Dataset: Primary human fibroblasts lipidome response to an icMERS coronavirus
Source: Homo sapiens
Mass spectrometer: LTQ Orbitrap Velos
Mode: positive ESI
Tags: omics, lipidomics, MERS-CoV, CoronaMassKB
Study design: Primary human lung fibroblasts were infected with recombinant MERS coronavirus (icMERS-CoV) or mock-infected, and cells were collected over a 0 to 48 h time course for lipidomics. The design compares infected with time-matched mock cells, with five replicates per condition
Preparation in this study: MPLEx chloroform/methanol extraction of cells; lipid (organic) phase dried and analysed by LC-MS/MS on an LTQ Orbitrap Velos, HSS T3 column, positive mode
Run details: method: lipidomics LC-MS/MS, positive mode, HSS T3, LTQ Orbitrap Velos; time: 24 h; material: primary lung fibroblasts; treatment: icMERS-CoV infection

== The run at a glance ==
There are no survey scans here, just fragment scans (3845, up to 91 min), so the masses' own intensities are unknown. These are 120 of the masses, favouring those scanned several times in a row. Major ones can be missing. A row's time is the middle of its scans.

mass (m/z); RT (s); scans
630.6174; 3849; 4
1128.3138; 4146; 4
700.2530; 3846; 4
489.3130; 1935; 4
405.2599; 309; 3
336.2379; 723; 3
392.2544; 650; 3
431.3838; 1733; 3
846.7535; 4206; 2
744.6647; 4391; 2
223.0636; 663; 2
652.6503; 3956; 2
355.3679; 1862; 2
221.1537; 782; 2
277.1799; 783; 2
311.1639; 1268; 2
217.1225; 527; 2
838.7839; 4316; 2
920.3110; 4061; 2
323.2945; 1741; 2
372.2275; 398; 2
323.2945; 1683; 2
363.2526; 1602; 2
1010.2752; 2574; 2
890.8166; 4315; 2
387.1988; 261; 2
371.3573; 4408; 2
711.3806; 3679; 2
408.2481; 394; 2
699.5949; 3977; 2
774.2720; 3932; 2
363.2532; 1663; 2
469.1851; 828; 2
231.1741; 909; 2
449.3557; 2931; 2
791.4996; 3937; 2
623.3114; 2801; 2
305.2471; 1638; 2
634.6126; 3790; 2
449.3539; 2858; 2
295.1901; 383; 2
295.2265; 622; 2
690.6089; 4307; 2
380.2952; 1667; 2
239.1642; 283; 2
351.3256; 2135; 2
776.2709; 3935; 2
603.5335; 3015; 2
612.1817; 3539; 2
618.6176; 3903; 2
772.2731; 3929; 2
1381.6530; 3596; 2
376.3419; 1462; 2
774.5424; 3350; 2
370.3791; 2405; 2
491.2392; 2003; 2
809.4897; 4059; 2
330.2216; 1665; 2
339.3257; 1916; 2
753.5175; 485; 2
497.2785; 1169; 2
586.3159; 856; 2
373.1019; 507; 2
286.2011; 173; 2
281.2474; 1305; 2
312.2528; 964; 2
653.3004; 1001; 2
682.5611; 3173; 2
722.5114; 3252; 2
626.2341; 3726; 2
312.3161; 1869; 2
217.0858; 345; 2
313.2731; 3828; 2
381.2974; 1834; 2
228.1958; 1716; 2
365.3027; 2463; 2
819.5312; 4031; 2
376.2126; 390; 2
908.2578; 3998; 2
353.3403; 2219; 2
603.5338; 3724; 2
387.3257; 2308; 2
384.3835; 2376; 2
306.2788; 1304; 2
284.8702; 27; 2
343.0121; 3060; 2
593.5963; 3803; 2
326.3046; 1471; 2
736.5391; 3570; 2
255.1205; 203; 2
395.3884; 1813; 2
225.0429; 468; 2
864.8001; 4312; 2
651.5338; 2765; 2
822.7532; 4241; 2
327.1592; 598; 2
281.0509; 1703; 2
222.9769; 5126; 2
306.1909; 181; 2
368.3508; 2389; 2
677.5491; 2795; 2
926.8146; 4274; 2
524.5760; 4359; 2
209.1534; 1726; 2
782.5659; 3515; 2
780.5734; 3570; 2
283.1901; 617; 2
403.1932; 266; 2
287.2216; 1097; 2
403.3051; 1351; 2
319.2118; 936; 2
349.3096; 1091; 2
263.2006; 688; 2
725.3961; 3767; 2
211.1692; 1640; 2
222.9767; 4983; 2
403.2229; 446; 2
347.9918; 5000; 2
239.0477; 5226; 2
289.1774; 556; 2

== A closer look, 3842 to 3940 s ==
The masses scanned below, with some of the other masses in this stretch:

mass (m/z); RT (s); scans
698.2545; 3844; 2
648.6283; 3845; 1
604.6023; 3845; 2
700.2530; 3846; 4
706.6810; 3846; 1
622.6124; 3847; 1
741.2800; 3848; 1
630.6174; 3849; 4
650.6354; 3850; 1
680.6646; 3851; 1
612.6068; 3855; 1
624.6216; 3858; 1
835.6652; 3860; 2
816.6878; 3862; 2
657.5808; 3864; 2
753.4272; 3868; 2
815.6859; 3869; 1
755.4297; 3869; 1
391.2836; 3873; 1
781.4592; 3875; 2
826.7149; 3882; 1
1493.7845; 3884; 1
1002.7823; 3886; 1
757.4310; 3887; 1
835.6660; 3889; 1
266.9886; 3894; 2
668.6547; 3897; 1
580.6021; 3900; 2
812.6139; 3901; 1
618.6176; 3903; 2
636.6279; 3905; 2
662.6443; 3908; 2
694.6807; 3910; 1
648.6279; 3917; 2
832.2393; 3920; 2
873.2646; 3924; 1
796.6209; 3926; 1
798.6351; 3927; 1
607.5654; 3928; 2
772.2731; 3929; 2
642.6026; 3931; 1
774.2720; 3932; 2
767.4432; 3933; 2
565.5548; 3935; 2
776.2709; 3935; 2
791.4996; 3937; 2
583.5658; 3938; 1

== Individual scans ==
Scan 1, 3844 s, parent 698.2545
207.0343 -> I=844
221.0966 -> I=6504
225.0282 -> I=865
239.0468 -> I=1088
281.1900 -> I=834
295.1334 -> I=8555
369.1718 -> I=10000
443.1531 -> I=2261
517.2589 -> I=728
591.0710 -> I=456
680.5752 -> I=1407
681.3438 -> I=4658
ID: Reads as siloxane background ion. This scan alone may not settle the call. Confidence 0.93.

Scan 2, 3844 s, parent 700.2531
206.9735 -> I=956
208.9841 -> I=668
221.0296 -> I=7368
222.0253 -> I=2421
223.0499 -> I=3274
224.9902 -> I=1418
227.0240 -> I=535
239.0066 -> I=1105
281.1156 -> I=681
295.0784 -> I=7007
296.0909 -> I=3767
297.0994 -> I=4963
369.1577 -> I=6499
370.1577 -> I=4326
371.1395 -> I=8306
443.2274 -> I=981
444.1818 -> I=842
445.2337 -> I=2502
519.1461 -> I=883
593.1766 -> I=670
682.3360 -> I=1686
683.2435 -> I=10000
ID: Reads as siloxane background ion. This scan alone may not settle the call. Confidence 0.93.

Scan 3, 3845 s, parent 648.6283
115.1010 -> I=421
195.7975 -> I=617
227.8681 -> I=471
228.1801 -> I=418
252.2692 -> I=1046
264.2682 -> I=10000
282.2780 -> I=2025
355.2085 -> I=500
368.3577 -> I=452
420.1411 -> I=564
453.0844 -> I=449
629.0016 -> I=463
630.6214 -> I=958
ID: Lipid: Cer 18:1;O2/24:1 (C42H81NO3, [M+H]+). Double-bond positions are not determined.
Annotated peaks: 252.2692 C17H34N+; 264.2682 C18H34N+; 282.2780 C18H36NO+

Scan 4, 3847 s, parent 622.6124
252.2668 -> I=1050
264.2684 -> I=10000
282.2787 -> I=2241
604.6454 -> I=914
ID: Fragments are those of a ceramide. Mass fits Cer 18:1;O2/22:0, C40H79NO3, as [M+H]+. Double-bond positions are not determined.
Annotated peaks: 264.2684 C18H34N+; 282.2787 C18H36NO+

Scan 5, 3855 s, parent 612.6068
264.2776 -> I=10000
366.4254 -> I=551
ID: The ion is C42H78NO+. Another ion of the same compound would help confirm this. Some main peaks are unassigned, so the spectrum may be mixed.

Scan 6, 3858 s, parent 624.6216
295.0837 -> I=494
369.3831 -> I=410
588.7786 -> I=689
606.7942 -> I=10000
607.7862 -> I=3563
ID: Reads as inorganic or metal-containing ion. Confidence 0.65.

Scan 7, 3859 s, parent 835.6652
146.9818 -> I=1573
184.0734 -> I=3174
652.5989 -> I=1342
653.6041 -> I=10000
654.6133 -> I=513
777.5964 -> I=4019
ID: Lipid SM 42:2;O2 (C47H93N2O6P, [M+Na]+); chains and positions are not fixed. Confidence 0.98.
Annotated peaks: 146.9818 C2H5NaO4P+; 652.5989 C42H79NNaO2+; 654.6133 C42H81NNaO2+

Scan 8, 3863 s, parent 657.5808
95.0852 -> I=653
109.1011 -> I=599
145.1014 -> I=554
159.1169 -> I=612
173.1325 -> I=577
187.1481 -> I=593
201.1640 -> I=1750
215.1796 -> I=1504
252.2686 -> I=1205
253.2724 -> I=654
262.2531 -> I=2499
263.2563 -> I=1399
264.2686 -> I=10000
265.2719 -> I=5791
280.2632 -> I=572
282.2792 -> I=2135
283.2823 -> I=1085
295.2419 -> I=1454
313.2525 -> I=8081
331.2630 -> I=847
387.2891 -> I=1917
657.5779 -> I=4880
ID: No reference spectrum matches. Formula: undetermined. By mass alone: 173.1325 C13H17+, 159.1169 C12H15+, 145.1014 C11H13+, 109.1011 C8H13+, 95.0852 C7H11+.

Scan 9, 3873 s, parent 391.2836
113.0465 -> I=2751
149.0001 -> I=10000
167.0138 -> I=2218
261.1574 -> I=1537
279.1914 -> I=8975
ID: Best ion formula, uncertain: C24H39O4+. This scan alone may not settle the call. Some main peaks are unassigned, so the spectrum may be mixed.

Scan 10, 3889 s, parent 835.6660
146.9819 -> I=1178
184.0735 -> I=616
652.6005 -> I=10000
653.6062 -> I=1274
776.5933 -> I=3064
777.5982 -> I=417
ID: C47H93N2NaO6P+; most likely C47H93N2O6P as [M+Na]+. No structure assigned. Confidence 0.96.
Annotated peaks: 146.9819 C2H5NaO4P+; 776.5933 C44H84NNaO6P+ (C3H9N lost)

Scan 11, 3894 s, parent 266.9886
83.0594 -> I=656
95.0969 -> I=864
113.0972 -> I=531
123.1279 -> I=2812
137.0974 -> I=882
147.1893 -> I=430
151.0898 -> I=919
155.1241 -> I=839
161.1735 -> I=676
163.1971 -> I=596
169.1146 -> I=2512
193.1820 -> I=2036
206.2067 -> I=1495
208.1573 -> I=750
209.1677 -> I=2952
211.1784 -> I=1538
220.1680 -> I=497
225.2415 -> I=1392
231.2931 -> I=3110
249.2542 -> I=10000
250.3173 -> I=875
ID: Reads as inorganic or metal-containing ion. This scan alone may not settle the call. Confidence 0.78.

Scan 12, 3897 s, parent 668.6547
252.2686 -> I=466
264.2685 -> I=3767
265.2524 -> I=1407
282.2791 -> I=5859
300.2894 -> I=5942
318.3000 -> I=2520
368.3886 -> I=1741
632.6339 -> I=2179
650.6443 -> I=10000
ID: Likely the lipid Cer 42:0;O3 (C42H85NO4, [M+H]+). Confidence 0.72.
Annotated peaks: 252.2686 C17H34N+; 264.2685 C18H34N+; 265.2524 C18H33O+; 282.2791 C18H36NO+; 300.2894 C18H38NO2+; 318.3000 C18H40NO3+; 368.3886 C24H50NO+; 632.6339 C42H82NO2+ (2 H2O lost); 650.6443 C42H84NO3+ (H2O lost)

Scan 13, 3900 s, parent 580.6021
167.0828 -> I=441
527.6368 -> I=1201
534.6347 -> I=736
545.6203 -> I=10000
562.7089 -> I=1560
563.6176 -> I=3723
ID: The ion is C38H78NO2+. This scan alone may not settle the call. Some main peaks are unassigned, so the spectrum may be mixed.

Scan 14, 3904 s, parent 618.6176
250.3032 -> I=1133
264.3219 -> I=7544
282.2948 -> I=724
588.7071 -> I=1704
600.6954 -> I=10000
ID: The ion is C41H80NO2+. This scan alone may not settle the call. Some main peaks are unassigned, so the spectrum may be mixed.

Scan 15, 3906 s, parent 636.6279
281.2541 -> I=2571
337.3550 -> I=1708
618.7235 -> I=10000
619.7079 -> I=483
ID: The ion is C41H82NO3+. This scan alone may not settle the call. Some main peaks are unassigned, so the spectrum may be mixed.

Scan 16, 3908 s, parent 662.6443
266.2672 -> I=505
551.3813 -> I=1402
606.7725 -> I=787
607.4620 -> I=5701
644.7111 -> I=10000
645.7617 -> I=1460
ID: The ion is C43H84NO3+. This scan alone may not settle the call. Some main peaks are unassigned, so the spectrum may be mixed.

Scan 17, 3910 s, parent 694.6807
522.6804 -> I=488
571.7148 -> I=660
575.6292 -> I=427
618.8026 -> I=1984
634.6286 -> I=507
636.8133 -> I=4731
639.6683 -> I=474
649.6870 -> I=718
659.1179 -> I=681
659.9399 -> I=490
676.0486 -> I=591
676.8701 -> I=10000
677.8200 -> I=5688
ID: Reads as inorganic or metal-containing ion. Confidence 0.65.

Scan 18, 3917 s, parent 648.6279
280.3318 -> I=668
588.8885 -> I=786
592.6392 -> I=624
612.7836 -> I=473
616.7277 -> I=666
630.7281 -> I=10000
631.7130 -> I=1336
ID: Reads as inorganic or metal-containing ion. Confidence 0.65.

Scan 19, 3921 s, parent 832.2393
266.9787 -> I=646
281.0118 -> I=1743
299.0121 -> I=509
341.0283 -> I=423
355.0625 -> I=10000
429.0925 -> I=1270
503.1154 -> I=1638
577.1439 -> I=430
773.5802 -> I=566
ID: Reads as siloxane background ion. This scan alone may not settle the call. Confidence 0.93.

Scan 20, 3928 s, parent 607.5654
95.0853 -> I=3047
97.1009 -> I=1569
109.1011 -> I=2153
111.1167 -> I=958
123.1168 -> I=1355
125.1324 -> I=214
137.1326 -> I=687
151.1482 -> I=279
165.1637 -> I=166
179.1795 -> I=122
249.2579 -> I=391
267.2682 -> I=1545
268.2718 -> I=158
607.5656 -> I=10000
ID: The ion is C39H75O4+. Confidence 1.00.
Annotated peaks: 95.0853 C7H11+; 97.1009 C7H13+; 109.1011 C8H13+; 111.1167 C8H15+; 123.1168 C9H15+; 125.1324 C9H17+; 137.1326 C10H17+; 151.1482 C11H19+; 165.1637 C12H21+; 179.1795 C13H23+; 249.2579 C18H33+; 267.2682 C18H35O+; 607.5656 C39H75O4+ (precursor)

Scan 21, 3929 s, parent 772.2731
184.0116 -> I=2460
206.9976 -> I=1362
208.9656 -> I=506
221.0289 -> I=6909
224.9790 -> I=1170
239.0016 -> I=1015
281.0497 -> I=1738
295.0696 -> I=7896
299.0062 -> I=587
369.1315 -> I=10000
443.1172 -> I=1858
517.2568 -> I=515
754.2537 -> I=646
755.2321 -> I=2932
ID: Reads as siloxane background ion. This scan alone may not settle the call. Confidence 0.93.

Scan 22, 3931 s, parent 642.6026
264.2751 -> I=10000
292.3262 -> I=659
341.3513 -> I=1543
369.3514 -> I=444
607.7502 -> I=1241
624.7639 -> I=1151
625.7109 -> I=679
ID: Best ion formula, uncertain: C39H80NO5+. This scan alone may not settle the call. Some main peaks are unassigned, so the spectrum may be mixed.

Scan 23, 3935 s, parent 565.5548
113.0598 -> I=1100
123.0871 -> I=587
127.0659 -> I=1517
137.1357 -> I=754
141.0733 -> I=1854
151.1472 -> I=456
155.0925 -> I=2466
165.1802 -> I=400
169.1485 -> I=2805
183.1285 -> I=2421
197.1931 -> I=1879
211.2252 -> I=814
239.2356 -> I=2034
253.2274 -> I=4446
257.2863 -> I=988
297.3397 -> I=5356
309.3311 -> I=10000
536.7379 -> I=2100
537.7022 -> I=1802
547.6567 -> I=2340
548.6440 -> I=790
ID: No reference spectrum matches. Formula: undetermined. By mass alone: 155.0925 C6H11N4O+, 113.0598 C6H9O2+.

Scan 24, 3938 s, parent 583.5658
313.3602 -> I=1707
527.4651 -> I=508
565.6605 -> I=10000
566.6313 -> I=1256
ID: The ion is C37H75O4+. This scan alone may not settle the call. Some main peaks are unassigned, so the spectrum may be mixed.

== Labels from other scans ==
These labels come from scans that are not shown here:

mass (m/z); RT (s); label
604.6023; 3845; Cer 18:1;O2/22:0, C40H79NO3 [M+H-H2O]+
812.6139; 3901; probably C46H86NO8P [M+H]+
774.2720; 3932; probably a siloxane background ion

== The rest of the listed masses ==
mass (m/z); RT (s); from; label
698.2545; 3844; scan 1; probably a siloxane background ion
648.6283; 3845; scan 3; Cer 18:1;O2/24:1, C42H81NO3 [M+H]+
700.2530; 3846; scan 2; probably a siloxane background ion
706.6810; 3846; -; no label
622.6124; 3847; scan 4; Cer 18:1;O2/22:0, C40H79NO3 [M+H]+
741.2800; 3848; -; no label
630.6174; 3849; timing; probably [M+H-H2O]+ of the molecule that gives 648.6283 (Cer 18:1;O2/24:1)
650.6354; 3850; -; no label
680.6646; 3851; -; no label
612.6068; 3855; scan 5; probably C42H78NO+ (the spectrum may be mixed)
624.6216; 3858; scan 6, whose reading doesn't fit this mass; no label
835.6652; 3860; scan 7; SM 42:2;O2, C47H93N2O6P [M+Na]+
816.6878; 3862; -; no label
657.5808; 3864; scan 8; no label
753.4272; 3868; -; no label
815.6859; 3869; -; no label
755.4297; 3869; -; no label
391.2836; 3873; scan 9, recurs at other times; tentatively C24H39O4+ (the spectrum may be mixed) (perhaps background, or a peak's tail)
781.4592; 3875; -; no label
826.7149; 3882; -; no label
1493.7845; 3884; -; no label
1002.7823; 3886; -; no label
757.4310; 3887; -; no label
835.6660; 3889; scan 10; probably C47H93N2O6P [M+Na]+
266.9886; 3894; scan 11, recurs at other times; probably an inorganic or metal-containing ion (perhaps background, or a peak's tail)
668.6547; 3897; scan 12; likely Cer 42:0;O3, C42H85NO4 [M+H]+
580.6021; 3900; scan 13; probably C38H78NO2+ (the spectrum may be mixed)
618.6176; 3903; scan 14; probably C41H80NO2+ (the spectrum may be mixed)
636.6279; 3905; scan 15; probably C41H82NO3+ (the spectrum may be mixed)
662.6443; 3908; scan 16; probably C43H84NO3+ (the spectrum may be mixed)
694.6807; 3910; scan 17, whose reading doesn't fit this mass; no label
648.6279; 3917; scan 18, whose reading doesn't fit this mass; no label
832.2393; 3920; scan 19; probably a siloxane background ion
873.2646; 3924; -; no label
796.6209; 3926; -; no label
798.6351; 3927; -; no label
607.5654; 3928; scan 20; C39H75O4+
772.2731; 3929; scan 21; probably a siloxane background ion
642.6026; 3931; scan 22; tentatively C39H80NO5+ (the spectrum may be mixed)
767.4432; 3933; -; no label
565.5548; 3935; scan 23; no label
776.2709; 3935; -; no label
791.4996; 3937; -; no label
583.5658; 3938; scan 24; probably C37H75O4+ (the spectrum may be mixed)

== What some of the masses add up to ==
- At 3845 s, 2 masses probably come from one molecule, Cer 18:1;O2/24:1 (C42H81NO3): 648.6283 [M+H]+ and 630.6174 [M+H-H2O]+.